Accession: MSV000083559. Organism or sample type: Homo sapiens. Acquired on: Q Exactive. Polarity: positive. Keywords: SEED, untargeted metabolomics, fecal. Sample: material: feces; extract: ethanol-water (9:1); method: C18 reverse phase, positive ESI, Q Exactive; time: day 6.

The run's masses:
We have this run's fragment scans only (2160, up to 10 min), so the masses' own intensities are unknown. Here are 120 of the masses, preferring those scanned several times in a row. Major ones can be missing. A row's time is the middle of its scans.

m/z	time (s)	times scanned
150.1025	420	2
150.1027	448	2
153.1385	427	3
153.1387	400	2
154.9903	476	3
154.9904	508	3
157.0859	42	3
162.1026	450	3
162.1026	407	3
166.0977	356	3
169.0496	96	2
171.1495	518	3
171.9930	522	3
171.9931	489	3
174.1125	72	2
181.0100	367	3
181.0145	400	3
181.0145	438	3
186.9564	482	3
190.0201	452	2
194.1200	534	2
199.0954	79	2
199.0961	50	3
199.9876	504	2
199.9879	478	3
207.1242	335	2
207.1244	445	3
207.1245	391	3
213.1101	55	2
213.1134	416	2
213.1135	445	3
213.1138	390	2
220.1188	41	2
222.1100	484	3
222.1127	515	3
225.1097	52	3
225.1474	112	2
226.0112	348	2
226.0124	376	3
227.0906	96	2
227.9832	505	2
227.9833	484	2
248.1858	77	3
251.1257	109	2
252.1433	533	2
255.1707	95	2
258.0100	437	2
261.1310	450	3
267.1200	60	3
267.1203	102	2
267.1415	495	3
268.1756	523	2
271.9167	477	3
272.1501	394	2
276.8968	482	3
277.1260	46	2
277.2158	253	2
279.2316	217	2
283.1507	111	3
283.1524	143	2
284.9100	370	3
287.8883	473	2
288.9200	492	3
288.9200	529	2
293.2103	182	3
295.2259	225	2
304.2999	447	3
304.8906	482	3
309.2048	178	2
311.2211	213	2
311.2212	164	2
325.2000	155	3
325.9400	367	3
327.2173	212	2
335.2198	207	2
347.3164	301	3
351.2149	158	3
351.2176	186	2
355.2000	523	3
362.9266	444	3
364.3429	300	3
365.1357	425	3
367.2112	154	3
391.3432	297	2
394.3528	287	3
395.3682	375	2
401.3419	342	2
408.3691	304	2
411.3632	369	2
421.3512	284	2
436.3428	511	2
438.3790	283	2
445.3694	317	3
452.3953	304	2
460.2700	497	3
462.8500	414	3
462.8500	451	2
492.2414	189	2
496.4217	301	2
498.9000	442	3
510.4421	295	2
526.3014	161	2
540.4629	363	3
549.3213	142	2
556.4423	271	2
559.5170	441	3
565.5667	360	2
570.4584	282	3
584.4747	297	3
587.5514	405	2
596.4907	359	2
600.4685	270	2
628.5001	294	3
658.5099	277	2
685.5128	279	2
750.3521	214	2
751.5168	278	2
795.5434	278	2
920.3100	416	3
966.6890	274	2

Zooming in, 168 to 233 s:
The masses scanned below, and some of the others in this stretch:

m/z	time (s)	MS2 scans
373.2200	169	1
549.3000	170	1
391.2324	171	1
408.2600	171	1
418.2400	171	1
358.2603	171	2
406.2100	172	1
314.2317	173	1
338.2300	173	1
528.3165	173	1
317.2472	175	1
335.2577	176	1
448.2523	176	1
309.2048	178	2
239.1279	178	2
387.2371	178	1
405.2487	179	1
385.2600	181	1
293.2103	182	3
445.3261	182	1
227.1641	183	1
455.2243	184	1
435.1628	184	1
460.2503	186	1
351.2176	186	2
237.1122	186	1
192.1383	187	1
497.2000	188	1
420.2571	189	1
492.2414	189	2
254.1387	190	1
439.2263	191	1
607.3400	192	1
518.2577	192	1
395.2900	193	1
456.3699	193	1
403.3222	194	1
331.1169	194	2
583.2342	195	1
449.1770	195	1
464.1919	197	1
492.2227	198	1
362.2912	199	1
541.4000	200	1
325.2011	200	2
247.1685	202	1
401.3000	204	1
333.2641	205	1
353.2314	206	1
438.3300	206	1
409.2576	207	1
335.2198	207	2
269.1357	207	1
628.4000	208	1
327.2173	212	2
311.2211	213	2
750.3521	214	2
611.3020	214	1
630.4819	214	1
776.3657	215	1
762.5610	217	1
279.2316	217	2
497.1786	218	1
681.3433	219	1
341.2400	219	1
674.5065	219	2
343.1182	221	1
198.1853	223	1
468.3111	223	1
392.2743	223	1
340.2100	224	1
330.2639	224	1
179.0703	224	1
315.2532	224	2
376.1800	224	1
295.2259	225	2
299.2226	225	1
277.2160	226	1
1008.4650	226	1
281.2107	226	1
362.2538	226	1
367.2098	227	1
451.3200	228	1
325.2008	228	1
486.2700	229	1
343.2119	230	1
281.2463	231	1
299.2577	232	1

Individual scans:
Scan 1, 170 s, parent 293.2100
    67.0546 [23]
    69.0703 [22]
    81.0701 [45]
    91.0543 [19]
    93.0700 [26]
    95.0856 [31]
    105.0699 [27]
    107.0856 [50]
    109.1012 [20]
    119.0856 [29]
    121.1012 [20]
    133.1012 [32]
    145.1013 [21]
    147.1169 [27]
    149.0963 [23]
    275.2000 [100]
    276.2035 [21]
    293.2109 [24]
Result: Ion formula C18H29O3+; adduct and structure open.
Annotated peaks: 67.0546: C5H7+; 69.0703: C5H9+; 81.0701: C6H9+; 91.0543: C7H7+; 93.0700: C7H9+; 95.0856: C7H11+; 105.0699: C8H9+; 107.0856: C8H11+; 109.1012: C8H13+; 119.0856: C9H11+; 121.1012: C9H13+; 133.1012: C10H13+; 145.1013: C11H13+; 147.1169: C11H15+; 149.0963: C10H13O+; 275.2000: C18H27O2+ loss of H2O; 293.2109: C18H29O3+ (precursor)

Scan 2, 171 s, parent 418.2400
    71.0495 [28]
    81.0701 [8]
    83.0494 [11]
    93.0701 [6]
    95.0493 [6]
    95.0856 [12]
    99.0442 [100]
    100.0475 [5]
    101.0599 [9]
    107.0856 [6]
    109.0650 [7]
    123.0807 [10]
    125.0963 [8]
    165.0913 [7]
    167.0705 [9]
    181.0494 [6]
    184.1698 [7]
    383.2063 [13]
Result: Likely formula C20H32O8 ([M+NH4]+, ion C20H36NO8+).
Annotated peaks: 71.0495: C4H7O+; 81.0701: C6H9+; 83.0494: C5H7O+; 93.0701: C7H9+; 95.0493: C6H7O+; 95.0856: C7H11+; 99.0442: C5H7O2+; 101.0599: C5H9O2+; 107.0856: C8H11+; 109.0650: C7H9O+; 123.0807: C8H11O+; 125.0963: C8H13O+; 165.0913: C10H13O2+; 167.0705: C9H11O3+; 181.0494: C9H9O4+; 184.1698: C11H22NO+; 383.2063: C20H31O7+ loss of H2O + NH3

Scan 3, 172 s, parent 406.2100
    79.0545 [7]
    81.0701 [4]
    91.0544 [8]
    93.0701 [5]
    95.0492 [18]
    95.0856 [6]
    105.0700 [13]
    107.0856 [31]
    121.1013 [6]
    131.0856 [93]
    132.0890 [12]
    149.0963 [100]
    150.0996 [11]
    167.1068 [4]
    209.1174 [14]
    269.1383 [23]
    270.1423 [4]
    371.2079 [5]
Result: Likely formula C18H28O9 ([M+NH4]+, ion C18H32NO9+).
Annotated peaks: 79.0545: C6H7+; 81.0701: C6H9+; 91.0544: C7H7+; 93.0701: C7H9+; 95.0492: C6H7O+; 95.0856: C7H11+; 105.0700: C8H9+; 107.0856: C8H11+; 121.1013: C9H13+; 131.0856: C10H11+; 149.0963: C10H13O+; 209.1174: C12H17O3+; 269.1383: C14H21O5+

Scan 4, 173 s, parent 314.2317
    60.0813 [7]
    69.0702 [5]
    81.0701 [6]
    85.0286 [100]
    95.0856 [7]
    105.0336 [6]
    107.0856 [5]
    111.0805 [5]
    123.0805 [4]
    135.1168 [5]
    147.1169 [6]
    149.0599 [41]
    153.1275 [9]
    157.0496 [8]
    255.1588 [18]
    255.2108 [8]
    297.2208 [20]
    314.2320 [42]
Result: Level 3: CAR 10:1 | C17H31NO4 | [M+H]+.
Annotated peaks: 60.0813: C3H10N+; 69.0702: C5H9+; 81.0701: C6H9+; 85.0286: C4H5O2+; 95.0856: C7H11+; 105.0336: C7H5O+; 107.0856: C8H11+; 111.0805: C7H11O+; 123.0805: C8H11O+; 135.1168: C10H15+; 147.1169: C11H15+; 149.0599: C9H9O2+; 153.1275: C10H17O+; 157.0496: C7H9O4+; 255.1588: C14H23O4+ loss of C3H9N; 314.2320: C17H32NO4+ (precursor)

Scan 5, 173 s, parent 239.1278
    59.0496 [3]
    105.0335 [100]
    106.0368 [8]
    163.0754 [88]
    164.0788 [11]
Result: Likely formula C13H18O4 ([M+H]+, ion C13H19O4+). Likely class: Benzene and substituted derivatives.
Annotated peaks: 105.0335: C7H5O+; 163.0754: C10H11O2+ loss of C3H8O2

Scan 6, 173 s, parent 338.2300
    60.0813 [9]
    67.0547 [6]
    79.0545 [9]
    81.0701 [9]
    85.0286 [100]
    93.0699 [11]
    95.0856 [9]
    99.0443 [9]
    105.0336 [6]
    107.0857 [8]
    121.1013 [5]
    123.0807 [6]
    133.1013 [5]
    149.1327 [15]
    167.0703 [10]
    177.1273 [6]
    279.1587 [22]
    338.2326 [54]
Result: Ion formula C19H32NO4+; adduct and structure open.
Annotated peaks: 60.0813: C3H10N+; 67.0547: C5H7+; 79.0545: C6H7+; 81.0701: C6H9+; 85.0286: C4H5O2+; 93.0699: C7H9+; 95.0856: C7H11+; 99.0443: C5H7O2+; 105.0336: C7H5O+; 107.0857: C8H11+; 121.1013: C9H13+; 123.0807: C8H11O+; 133.1013: C10H13+; 149.1327: C11H17+; 167.0703: C9H11O3+; 177.1273: C12H17O+; 279.1587: C16H23O4+ loss of C3H9N; 338.2326: C19H32NO4+ (precursor)

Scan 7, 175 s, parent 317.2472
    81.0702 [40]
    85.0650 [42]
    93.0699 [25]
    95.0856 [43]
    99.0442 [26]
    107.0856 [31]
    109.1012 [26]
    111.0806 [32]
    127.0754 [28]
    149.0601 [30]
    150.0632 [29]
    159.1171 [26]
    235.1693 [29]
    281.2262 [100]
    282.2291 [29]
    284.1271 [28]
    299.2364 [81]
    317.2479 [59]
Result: Ion formula C21H33O2+; adduct and structure open. Likely class: Steroids and steroid derivatives.
Annotated peaks: 81.0702: C6H9+; 85.0650: C5H9O+; 93.0699: C7H9+; 95.0856: C7H11+; 99.0442: C5H7O2+; 107.0856: C8H11+; 109.1012: C8H13+; 111.0806: C7H11O+; 127.0754: C7H11O2+; 149.0601: C9H9O2+; 159.1171: C12H15+; 235.1693: C15H23O2+ loss of C6H10; 281.2262: C21H29+ loss of 2 H2O; 299.2364: C21H31O+ loss of H2O; 317.2479: C21H33O2+ (precursor)

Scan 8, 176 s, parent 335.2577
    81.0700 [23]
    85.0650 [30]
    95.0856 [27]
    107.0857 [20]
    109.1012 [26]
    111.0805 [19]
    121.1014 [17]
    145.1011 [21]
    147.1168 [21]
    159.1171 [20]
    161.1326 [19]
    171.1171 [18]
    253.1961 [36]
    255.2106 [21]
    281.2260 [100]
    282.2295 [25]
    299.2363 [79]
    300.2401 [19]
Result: Ion formula C21H35O3+; adduct and structure open.
Annotated peaks: 81.0700: C6H9+; 85.0650: C5H9O+; 95.0856: C7H11+; 107.0857: C8H11+; 109.1012: C8H13+; 111.0805: C7H11O+; 121.1014: C9H13+; 145.1011: C11H13+; 147.1168: C11H15+; 159.1171: C12H15+; 161.1326: C12H17+; 171.1171: C13H15+; 253.1961: C19H25+; 255.2106: C19H27+; 281.2260: C21H29+ loss of 3 H2O; 299.2363: C21H31O+ loss of 2 H2O

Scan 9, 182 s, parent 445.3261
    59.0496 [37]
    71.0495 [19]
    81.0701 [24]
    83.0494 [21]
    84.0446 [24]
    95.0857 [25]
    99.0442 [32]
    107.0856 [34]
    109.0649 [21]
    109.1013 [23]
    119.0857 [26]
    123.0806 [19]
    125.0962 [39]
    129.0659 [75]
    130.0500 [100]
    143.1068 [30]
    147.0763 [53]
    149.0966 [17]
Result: Likely formula C23H44N2O6 ([M+H]+, ion C23H45N2O6+). This scan alone may not settle the call.
Annotated peaks: 59.0496: C3H7O+; 71.0495: C4H7O+; 81.0701: C6H9+; 83.0494: C5H7O+; 84.0446: C4H6NO+; 95.0857: C7H11+; 99.0442: C5H7O2+; 107.0856: C8H11+; 109.0649: C7H9O+; 109.1013: C8H13+; 119.0857: C9H11+; 123.0806: C8H11O+; 125.0962: C8H13O+; 129.0659: C5H9N2O2+; 130.0500: C5H8NO3+; 143.1068: C8H15O2+; 147.0763: C5H11N2O3+; 149.0966: C10H13O+

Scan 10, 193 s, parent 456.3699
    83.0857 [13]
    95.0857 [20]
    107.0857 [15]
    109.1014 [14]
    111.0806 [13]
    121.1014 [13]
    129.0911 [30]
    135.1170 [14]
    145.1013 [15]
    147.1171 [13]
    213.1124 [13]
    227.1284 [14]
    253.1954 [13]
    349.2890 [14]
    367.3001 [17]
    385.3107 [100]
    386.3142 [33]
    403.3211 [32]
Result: Tentatively CC(O)C(O)CCC(C)C1CCC2C3C(O)CC4CC(O)CCC4(C)C3CC(O)C12C or a related isomer (C26H46O5, [M+NH4]+). Likely class: Steroids and steroid derivatives.
Annotated peaks: 83.0857: C6H11+; 95.0857: C7H11+; 107.0857: C8H11+; 109.1014: C8H13+; 111.0806: C7H11O+; 121.1014: C9H13+; 129.0911: C7H13O2+; 135.1170: C10H15+; 145.1013: C11H13+; 147.1171: C11H15+; 213.1124: C11H17O4+; 227.1284: C12H19O4+; 367.3001: C26H39O+; 385.3107: C26H41O2+; 403.3211: C26H43O3+ loss of 2 H2O + NH3
Structure candidates for C26H46O5 [M+NH4]+, most likely first: CC(O)C(O)CCC(C)C1CCC2C3C(O)CC4CC(O)CCC4(C)C3CC(O)C12C (0.22); CC(CCC(O)CCO)C1CCC2C3C(O)CC4CC(O)CCC4(C)C3CC(O)C12C (0.13); not listed (0.65)

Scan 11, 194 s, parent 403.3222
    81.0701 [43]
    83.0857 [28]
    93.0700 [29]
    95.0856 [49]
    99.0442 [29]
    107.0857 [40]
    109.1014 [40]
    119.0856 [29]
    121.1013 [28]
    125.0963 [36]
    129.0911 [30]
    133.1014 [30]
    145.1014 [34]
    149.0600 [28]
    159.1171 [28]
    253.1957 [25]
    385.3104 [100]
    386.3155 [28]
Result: Appears at about the same time as scan 10, and the two masses fit one molecule, C26H46O5, as [M+NH4]+ there and [M+H-2H2O]+ here. So this ion is probably C26H43O3+.
Annotated peaks: 81.0701: C6H9+; 83.0857: C6H11+; 93.0700: C7H9+; 95.0856: C7H11+; 99.0442: C5H7O2+; 107.0857: C8H11+; 109.1014: C8H13+; 119.0856: C9H11+; 121.1013: C9H13+; 125.0963: C8H13O+; 129.0911: C7H13O2+; 133.1014: C10H13+; 145.1014: C11H13+; 149.0600: C9H9O2+; 159.1171: C12H15+; 385.3104: C26H41O2+ loss of H2O

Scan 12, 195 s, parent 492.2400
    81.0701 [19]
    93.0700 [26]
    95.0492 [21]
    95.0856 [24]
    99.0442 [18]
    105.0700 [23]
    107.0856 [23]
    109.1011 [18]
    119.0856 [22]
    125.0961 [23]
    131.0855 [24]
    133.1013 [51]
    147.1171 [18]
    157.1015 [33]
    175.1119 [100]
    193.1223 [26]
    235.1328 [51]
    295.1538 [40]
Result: Likely formula C22H34O11 ([M+NH4]+, ion C22H38NO11+).
Annotated peaks: 81.0701: C6H9+; 93.0700: C7H9+; 95.0492: C6H7O+; 95.0856: C7H11+; 99.0442: C5H7O2+; 105.0700: C8H9+; 107.0856: C8H11+; 109.1011: C8H13+; 119.0856: C9H11+; 125.0961: C8H13O+; 131.0855: C10H11+; 133.1013: C10H13+; 147.1171: C11H15+; 157.1015: C12H13+; 175.1119: C12H15O+; 193.1223: C12H17O2+; 235.1328: C14H19O3+; 295.1538: C16H23O5+

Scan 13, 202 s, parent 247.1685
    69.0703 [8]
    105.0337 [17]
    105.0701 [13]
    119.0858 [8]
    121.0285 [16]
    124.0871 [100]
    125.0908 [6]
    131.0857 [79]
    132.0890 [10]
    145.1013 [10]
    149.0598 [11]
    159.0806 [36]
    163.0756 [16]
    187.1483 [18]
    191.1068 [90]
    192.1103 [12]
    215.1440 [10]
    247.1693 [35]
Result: Ion formula C16H23O2+; adduct and structure open.
Annotated peaks: 69.0703: C5H9+; 105.0337: C7H5O+; 105.0701: C8H9+; 119.0858: C9H11+; 121.0285: C7H5O2+; 131.0857: C10H11+; 145.1013: C11H13+; 149.0598: C9H9O2+ loss of C7H14; 159.0806: C11H11O+ loss of C5H12O; 163.0756: C10H11O2+ loss of C6H12; 187.1483: C14H19+ loss of C2H4O2; 191.1068: C12H15O2+ loss of C4H8; 215.1440: C15H19O+ loss of CH4O; 247.1693: C16H23O2+ (precursor)

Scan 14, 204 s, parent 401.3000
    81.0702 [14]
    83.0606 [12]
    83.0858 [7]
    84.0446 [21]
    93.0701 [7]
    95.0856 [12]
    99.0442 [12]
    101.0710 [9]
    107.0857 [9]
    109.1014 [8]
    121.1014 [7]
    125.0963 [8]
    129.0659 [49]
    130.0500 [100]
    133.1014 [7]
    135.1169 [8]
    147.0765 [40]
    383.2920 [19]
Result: Likely formula C21H40N2O5 ([M+H]+, ion C21H41N2O5+).
Annotated peaks: 81.0702: C6H9+; 83.0606: C4H7N2+; 83.0858: C6H11+; 84.0446: C4H6NO+; 93.0701: C7H9+; 95.0856: C7H11+; 99.0442: C5H7O2+; 101.0710: C4H9N2O+; 107.0857: C8H11+; 109.1014: C8H13+; 121.1014: C9H13+; 125.0963: C8H13O+; 129.0659: C5H9N2O2+; 130.0500: C5H8NO3+; 133.1014: C10H13+; 135.1169: C10H15+; 147.0765: C5H11N2O3+; 383.2920: C21H39N2O4+ loss of H2O
Structure candidates for C21H40N2O5 [M+H]+, most likely first: CCCCCCCCC(O)CCCCCCC(=O)NC(CCC(N)=O)C(=O)O (in silico) (0.09); 3-hydroxyhexadecanoyl glutamine, CCCCCCCCCCCCCC(O)CC(=O)NC(CCC(N)=O)C(=O)O (in silico) (0.07); NC(=O)CCC(NC(=O)CCCCCCCCCCCCCCCO)C(=O)O (in silico) (0.05); not listed (0.79)

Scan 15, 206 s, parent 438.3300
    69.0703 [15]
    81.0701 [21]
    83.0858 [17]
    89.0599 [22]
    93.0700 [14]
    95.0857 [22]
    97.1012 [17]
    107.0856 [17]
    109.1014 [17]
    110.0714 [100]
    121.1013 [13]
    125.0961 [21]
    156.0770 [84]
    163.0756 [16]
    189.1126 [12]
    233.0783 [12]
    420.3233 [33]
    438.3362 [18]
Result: Ion formula probably C24H44N3O4+. This scan alone may not settle the call.
Annotated peaks: 69.0703: C5H9+; 81.0701: C6H9+; 83.0858: C6H11+; 93.0700: C7H9+; 95.0857: C7H11+; 97.1012: C7H13+; 107.0856: C8H11+; 109.1014: C8H13+; 110.0714: C5H8N3+; 121.1013: C9H13+; 125.0961: C8H13O+; 156.0770: C6H10N3O2+; 163.0756: C10H11O2+; 189.1126: C9H17O4+; 420.3233: C24H42N3O3+ loss of H2O; 438.3362: C24H44N3O4+ (precursor)

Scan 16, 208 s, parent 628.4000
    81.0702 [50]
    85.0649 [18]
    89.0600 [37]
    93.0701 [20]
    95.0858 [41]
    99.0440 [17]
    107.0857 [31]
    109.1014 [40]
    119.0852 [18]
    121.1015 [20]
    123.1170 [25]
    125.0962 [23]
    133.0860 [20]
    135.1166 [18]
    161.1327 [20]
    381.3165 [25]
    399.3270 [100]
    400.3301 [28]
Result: By mass alone: 161.1327 C12H17+, 135.1166 C10H15+, 123.1170 C9H15+, 121.1015 C9H13+, 119.0852 C9H11+, 109.1014 C8H13+, 107.0857 C8H11+, 95.0858 C7H11+, 93.0701 C7H9+, 89.0600 C4H9O2+, 81.0702 C6H9+. Formula: undetermined. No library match.

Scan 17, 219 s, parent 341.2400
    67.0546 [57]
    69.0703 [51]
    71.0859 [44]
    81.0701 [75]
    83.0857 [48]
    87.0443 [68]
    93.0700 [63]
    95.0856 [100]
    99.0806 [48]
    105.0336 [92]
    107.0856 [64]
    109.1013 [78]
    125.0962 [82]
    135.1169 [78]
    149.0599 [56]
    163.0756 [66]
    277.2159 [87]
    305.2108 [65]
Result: By mass alone: 135.1169 C10H15+, 109.1013 C8H13+, 107.0856 C8H11+, 95.0856 C7H11+, 93.0700 C7H9+, 87.0443 C4H7O2+, 83.0857 C6H11+, 81.0701 C6H9+, 71.0859 C5H11+, 69.0703 C5H9+, 67.0546 C5H7+. Formula: undetermined. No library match.

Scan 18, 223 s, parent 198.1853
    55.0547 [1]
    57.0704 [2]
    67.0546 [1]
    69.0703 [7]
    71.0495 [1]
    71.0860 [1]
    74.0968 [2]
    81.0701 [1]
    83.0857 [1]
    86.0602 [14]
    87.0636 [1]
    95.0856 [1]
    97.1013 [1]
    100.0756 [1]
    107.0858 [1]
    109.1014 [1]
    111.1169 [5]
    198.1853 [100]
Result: Likely formula C12H23NO ([M+H]+, ion C12H24NO+).
Annotated peaks: 55.0547: C4H7+; 57.0704: C4H9+; 67.0546: C5H7+; 69.0703: C5H9+; 71.0495: C4H7O+; 71.0860: C5H11+; 74.0968: C4H12N+; 81.0701: C6H9+; 83.0857: C6H11+; 86.0602: C4H8NO+; 95.0856: C7H11+; 97.1013: C7H13+; 100.0756: C5H10NO+ loss of C7H14; 107.0858: C8H11+; 109.1014: C8H13+ loss of C4H11NO; 111.1169: C8H15+ loss of C4H9NO; 198.1853: C12H24NO+ (precursor)

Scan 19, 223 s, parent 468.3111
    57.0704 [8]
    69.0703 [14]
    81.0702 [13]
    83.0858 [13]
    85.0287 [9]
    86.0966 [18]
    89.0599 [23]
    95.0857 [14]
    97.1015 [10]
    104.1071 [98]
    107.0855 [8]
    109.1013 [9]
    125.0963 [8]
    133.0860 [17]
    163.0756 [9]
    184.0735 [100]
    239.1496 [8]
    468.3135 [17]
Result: LPC 14:0, C22H46NO7P, [M+H]+; lysophosphatidylcholine by its class-specific fragments.
Annotated peaks: 57.0704: C4H9+; 69.0703: C5H9+; 81.0702: C6H9+; 83.0858: C6H11+; 85.0287: C4H5O2+; 86.0966: C5H12N+; 89.0599: C4H9O2+; 95.0857: C7H11+; 97.1015: C7H13+; 104.1071: C5H14NO+; 107.0855: C8H11+; 109.1013: C8H13+; 125.0963: C8H13O+; 133.0860: C6H13O3+; 163.0756: C10H11O2+; 184.0735: C5H15NO4P+; 468.3135: C22H47NO7P+ (precursor)

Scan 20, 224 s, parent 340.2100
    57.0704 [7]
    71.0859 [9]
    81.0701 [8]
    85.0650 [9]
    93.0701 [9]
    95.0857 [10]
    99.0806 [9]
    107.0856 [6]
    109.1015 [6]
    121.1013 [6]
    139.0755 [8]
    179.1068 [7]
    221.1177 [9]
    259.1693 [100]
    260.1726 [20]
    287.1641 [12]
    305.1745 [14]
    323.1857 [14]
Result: Likely formula C18H26O5 ([M+NH4]+, ion C18H30NO5+).
Annotated peaks: 57.0704: C4H9+; 71.0859: C5H11+; 81.0701: C6H9+; 85.0650: C5H9O+; 93.0701: C7H9+; 95.0857: C7H11+; 99.0806: C6H11O+; 107.0856: C8H11+; 109.1015: C8H13+; 121.1013: C9H13+; 139.0755: C8H11O2+; 179.1068: C11H15O2+; 221.1177: C13H17O3+; 259.1693: C17H23O2+; 287.1641: C18H23O3+ loss of 2 H2O + NH3; 305.1745: C18H25O4+ loss of H2O + NH3; 323.1857: C18H27O5+ loss of NH3

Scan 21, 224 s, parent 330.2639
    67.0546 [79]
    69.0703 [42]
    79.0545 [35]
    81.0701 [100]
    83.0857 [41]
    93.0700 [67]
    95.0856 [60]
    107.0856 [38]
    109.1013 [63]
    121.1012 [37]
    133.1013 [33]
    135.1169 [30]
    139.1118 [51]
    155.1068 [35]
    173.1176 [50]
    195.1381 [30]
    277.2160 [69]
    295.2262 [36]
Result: Likely formula C18H32O4 ([M+NH4]+, ion C18H36NO4+).
Annotated peaks: 67.0546: C5H7+; 69.0703: C5H9+; 79.0545: C6H7+; 81.0701: C6H9+; 83.0857: C6H11+; 93.0700: C7H9+; 95.0856: C7H11+; 107.0856: C8H11+; 109.1013: C8H13+; 121.1012: C9H13+; 133.1013: C10H13+; 135.1169: C10H15+; 139.1118: C9H15O+; 155.1068: C9H15O2+; 173.1176: C9H17O3+; 277.2160: C18H29O2+ loss of 2 H2O + NH3; 295.2262: C18H31O3+ loss of H2O + NH3

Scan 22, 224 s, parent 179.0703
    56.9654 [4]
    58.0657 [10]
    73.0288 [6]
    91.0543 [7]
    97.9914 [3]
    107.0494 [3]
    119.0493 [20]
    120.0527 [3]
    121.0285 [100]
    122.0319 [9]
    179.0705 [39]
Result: Ion formula C10H11O3+; adduct and structure open.
Annotated peaks: 73.0288: C3H5O2+; 91.0543: C7H7+ loss of C3H4O3; 119.0493: C8H7O+ loss of C2H4O2; 121.0285: C7H5O2+ loss of C3H6O; 179.0705: C10H11O3+ (precursor)

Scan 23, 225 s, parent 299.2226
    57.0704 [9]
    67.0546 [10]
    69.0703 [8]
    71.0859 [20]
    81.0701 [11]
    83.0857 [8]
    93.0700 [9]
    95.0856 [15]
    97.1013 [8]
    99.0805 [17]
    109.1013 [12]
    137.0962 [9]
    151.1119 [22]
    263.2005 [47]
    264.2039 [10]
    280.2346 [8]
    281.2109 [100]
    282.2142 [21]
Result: Likely formula C17H30O4 ([M+H]+, ion C17H31O4+).
Annotated peaks: 57.0704: C4H9+; 67.0546: C5H7+; 69.0703: C5H9+; 71.0859: C5H11+; 81.0701: C6H9+; 83.0857: C6H11+; 93.0700: C7H9+; 95.0856: C7H11+; 97.1013: C7H13+; 99.0805: C6H11O+; 109.1013: C8H13+; 137.0962: C9H13O+; 151.1119: C10H15O+; 263.2005: C17H27O2+ loss of 2 H2O; 281.2109: C17H29O3+ loss of H2O

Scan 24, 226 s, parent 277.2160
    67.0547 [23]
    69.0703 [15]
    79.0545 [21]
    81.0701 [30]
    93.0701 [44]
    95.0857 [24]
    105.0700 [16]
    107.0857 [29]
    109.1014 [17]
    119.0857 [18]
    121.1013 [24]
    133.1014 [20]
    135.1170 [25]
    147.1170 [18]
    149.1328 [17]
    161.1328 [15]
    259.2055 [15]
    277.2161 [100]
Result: Elutes with scan 21, and together they fit one molecule, C18H32O4, as [M+NH4]+ there and [M+H-2H2O]+ here. The ion is then C18H29O2+.
Annotated peaks: 67.0547: C5H7+; 69.0703: C5H9+; 79.0545: C6H7+; 81.0701: C6H9+; 93.0701: C7H9+; 95.0857: C7H11+; 105.0700: C8H9+; 107.0857: C8H11+; 109.1014: C8H13+; 119.0857: C9H11+; 121.1013: C9H13+; 133.1014: C10H13+; 135.1170: C10H15+; 147.1170: C11H15+; 149.1328: C11H17+; 161.1328: C12H17+; 259.2055: C18H27O+ loss of H2O; 277.2161: C18H29O2+ (precursor)

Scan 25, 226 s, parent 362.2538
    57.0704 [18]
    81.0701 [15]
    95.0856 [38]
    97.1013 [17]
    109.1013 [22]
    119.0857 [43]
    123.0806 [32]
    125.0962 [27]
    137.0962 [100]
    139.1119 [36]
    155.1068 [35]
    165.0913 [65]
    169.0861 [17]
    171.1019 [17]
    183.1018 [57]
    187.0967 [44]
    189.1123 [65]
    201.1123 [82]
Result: Likely formula C18H32O6 ([M+NH4]+, ion C18H36NO6+). Likely class: Fatty Acyls.
Annotated peaks: 57.0704: C4H9+; 81.0701: C6H9+; 95.0856: C7H11+; 97.1013: C7H13+; 109.1013: C8H13+; 119.0857: C9H11+; 123.0806: C8H11O+; 125.0962: C8H13O+; 137.0962: C9H13O+; 139.1119: C9H15O+; 155.1068: C9H15O2+; 165.0913: C10H13O2+; 169.0861: C9H13O3+; 171.1019: C9H15O3+; 183.1018: C10H15O3+; 187.0967: C9H15O4+; 189.1123: C9H17O4+; 201.1123: C10H17O4+

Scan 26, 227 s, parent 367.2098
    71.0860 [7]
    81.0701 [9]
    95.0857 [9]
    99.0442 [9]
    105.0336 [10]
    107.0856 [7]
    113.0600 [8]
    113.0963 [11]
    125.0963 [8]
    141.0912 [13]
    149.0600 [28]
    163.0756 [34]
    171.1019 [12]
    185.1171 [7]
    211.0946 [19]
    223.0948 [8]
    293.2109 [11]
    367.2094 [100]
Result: Appears at about the same time as scan 25, and together they fit one molecule, C18H32O6, as [M+NH4]+ there and [M+Na]+ here. That would make the ion C18H32NaO6+.
Annotated peaks: 71.0860: C5H11+; 81.0701: C6H9+; 95.0857: C7H11+; 99.0442: C5H7O2+; 105.0336: C7H5O+; 107.0856: C8H11+; 113.0600: C6H9O2+; 113.0963: C7H13O+; 125.0963: C8H13O+; 141.0912: C8H13O2+; 149.0600: C9H9O2+; 163.0756: C10H11O2+; 171.1019: C9H15O3+; 185.1171: C10H17O3+; 211.0946: C9H16NaO4+; 223.0948: C10H16NaO4+; 367.2094: C18H32NaO6+ (precursor)

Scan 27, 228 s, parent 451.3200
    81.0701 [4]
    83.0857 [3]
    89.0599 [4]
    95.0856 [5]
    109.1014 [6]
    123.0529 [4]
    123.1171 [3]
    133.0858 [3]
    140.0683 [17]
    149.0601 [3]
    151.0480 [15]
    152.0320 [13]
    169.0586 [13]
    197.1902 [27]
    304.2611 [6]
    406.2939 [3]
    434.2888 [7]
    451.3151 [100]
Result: By mass alone: 123.1171 C9H15+, 109.1014 C8H13+, 95.0856 C7H11+, 89.0599 C4H9O2+, 83.0857 C6H11+, 81.0701 C6H9+. Formula: undetermined. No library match.

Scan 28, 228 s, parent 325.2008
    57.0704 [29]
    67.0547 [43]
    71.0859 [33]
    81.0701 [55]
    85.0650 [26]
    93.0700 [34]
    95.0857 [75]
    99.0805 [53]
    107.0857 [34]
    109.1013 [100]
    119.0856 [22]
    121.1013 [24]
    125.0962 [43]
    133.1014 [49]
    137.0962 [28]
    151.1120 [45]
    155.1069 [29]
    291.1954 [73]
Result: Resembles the [M+H-H2O]+ spectrum of FA 18:3;O2 (m/z 293.2111); the precursor differs by +O2. That gives C18H29O5+. Treat the relationship as a lead only.
Annotated peaks: 67.0547: C5H7+; 81.0701: C6H9+; 85.0650: C5H9O+; 93.0700: C7H9+; 95.0857: C7H11+; 107.0857: C8H11+; 109.1013: C8H13+; 119.0856: C9H11+; 121.1013: C9H13+; 125.0962: C8H13O+; 133.1014: C10H13+; 137.0962: C9H13O+; 151.1120: C10H15O+; 155.1069: C9H15O2+

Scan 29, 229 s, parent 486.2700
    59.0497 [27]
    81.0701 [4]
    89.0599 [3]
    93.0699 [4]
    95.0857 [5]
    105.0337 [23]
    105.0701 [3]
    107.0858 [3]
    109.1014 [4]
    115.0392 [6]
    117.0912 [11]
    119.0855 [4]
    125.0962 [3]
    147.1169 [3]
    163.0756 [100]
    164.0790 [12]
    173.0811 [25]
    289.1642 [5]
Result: Likely formula C24H36O9 ([M+NH4]+, ion C24H40NO9+).
Annotated peaks: 59.0497: C3H7O+; 95.0857: C7H11+; 105.0337: C7H5O+; 109.1014: C8H13+; 115.0392: C5H7O3+; 117.0912: C6H13O2+; 163.0756: C10H11O2+; 173.0811: C8H13O4+; 289.1642: C14H25O6+

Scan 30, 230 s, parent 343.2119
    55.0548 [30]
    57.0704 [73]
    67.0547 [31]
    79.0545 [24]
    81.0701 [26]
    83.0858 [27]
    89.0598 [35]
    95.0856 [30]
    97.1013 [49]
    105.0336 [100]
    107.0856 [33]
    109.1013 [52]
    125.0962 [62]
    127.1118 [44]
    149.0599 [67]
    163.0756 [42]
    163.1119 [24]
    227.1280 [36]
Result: Ion formula C18H31O6+; adduct and structure open.
Annotated peaks: 55.0548: C4H7+; 57.0704: C4H9+; 67.0547: C5H7+; 79.0545: C6H7+; 81.0701: C6H9+; 83.0858: C6H11+; 89.0598: C4H9O2+; 95.0856: C7H11+; 97.1013: C7H13+; 105.0336: C7H5O+; 107.0856: C8H11+; 109.1013: C8H13+; 125.0962: C8H13O+; 127.1118: C8H15O+; 149.0599: C9H9O2+; 163.0756: C10H11O2+; 163.1119: C11H15O+; 227.1280: C12H19O4+

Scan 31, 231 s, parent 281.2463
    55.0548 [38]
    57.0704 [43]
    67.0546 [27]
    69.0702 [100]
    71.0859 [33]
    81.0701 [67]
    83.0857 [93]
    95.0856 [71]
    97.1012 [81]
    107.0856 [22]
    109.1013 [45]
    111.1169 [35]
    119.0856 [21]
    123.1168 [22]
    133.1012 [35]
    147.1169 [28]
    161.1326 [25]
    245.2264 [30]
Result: Ion formula C18H33O2+; adduct and structure open. Likely class: Fatty Acyls.
Annotated peaks: 55.0548: C4H7+; 57.0704: C4H9+; 67.0546: C5H7+; 69.0702: C5H9+; 71.0859: C5H11+; 81.0701: C6H9+; 83.0857: C6H11+; 95.0856: C7H11+; 97.1012: C7H13+; 107.0856: C8H11+; 109.1013: C8H13+; 111.1169: C8H15+; 119.0856: C9H11+; 123.1168: C9H15+; 133.1012: C10H13+; 147.1169: C11H15+; 245.2264: C18H29+ loss of 2 H2O

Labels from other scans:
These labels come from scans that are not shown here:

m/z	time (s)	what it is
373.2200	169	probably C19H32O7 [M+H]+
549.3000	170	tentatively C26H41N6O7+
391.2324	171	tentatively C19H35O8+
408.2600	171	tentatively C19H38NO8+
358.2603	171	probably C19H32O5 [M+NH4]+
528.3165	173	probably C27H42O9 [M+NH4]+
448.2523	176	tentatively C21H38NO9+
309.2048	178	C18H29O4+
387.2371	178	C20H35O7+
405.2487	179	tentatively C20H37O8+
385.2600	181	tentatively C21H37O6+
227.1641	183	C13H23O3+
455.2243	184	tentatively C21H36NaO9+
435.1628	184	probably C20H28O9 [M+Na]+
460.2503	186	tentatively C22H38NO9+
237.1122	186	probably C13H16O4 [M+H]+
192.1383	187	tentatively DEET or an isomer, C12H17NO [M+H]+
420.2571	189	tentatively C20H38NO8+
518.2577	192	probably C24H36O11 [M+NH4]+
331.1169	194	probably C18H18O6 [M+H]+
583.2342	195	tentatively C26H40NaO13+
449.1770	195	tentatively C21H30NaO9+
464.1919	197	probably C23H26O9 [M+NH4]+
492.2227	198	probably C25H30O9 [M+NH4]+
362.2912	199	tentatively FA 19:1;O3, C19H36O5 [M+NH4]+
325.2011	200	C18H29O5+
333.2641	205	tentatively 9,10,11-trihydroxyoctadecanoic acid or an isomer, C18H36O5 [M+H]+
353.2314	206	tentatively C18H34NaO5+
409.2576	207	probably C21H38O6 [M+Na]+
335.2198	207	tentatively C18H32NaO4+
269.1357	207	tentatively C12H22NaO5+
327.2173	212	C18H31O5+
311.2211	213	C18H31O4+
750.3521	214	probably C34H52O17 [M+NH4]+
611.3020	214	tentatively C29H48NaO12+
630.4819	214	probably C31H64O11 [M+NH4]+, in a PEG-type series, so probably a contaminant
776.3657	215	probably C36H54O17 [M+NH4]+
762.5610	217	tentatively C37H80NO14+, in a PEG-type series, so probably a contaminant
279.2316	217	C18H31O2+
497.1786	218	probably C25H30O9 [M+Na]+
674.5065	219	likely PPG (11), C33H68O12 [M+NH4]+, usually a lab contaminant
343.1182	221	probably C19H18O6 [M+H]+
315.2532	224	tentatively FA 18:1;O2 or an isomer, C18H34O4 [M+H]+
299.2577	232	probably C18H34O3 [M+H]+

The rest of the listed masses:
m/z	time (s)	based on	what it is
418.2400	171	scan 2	probably C20H32O8 [M+NH4]+
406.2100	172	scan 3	probably C18H28O9 [M+NH4]+
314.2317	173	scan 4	CAR 10:1, C17H31NO4 [M+H]+
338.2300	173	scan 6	C19H32NO4+
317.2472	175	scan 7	C21H33O2+
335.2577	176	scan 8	C21H35O3+
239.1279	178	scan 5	probably C13H18O4 [M+H]+
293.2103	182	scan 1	C18H29O3+
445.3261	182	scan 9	probably C23H44N2O6 [M+H]+
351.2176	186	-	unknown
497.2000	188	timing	probably [M+Na]+ of the molecule that gives 492.2414 (C22H34O11)
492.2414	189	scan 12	probably C22H34O11 [M+NH4]+
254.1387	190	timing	probably [M+NH4]+ of the molecule that gives 237.1122 (C13H16O4)
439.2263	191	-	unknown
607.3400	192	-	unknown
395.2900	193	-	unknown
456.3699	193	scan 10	tentatively CC(O)C(O)CCC(C)C1CCC2C3C(O)CC4CC(O)CCC4(C)C3CC(O)C12C or an isomer, C26H46O5 [M+NH4]+
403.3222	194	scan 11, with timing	probably [M+H-2H2O]+ of the molecule that gives 456.3699 (C26H46O5)
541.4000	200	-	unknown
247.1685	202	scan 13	C16H23O2+
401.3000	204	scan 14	probably C21H40N2O5 [M+H]+
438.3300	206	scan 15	tentatively C24H44N3O4+
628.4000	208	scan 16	unknown
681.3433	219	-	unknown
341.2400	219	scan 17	unknown
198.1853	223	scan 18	probably C12H23NO [M+H]+
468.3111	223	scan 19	LPC 14:0, C22H46NO7P [M+H]+
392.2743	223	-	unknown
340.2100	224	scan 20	probably C18H26O5 [M+NH4]+
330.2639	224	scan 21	probably C18H32O4 [M+NH4]+
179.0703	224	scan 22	C10H11O3+
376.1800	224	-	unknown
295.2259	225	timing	probably [M+H-H2O]+ of the molecule that gives 330.2639 (C18H32O4)
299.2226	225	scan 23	probably C17H30O4 [M+H]+
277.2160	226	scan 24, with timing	probably [M+H-2H2O]+ of the molecule that gives 330.2639 (C18H32O4)
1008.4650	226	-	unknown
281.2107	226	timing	probably [M+H-H2O]+ of the molecule that gives 299.2226 (C17H30O4)
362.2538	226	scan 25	probably C18H32O6 [M+NH4]+
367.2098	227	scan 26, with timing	probably [M+Na]+ of the molecule that gives 362.2538 (C18H32O6)
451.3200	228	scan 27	unknown
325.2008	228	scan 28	C18H29O5+
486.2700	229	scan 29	probably C24H36O9 [M+NH4]+
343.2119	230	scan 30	C18H31O6+
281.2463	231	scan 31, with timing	probably [M+H-H2O]+ of the molecule that gives 299.2577 (C18H34O3)

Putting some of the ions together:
- At 186 s, 2 masses probably come from one molecule, C13H16O4: 237.1122 [M+H]+ and 254.1387 [M+NH4]+.
- At 189 s, 2 masses probably come from one molecule, C22H34O11: 492.2414 [M+NH4]+ and 497.2000 [M+Na]+.
- At 193 s, 2 masses probably come from one molecule, tentatively CC(O)C(O)CCC(C)C1CCC2C3C(O)CC4CC(O)CCC4(C)C3CC(O)C12C or an isomer (C26H46O5): 456.3699 [M+NH4]+ and 403.3222 [M+H-2H2O]+.
- At 224 s, 3 masses probably come from one molecule, C18H32O4: 330.2639 [M+NH4]+, 295.2259 [M+H-H2O]+ and 277.2160 [M+H-2H2O]+.
- At 225 s, 2 masses probably come from one molecule, C17H30O4: 299.2226 [M+H]+ and 281.2107 [M+H-H2O]+.
- At 226 s, 2 masses probably come from one molecule, C18H32O6: 362.2538 [M+NH4]+ and 367.2098 [M+Na]+.
- At 232 s, 2 masses probably come from one molecule, C18H34O3: 299.2577 [M+H]+ and 281.2463 [M+H-H2O]+.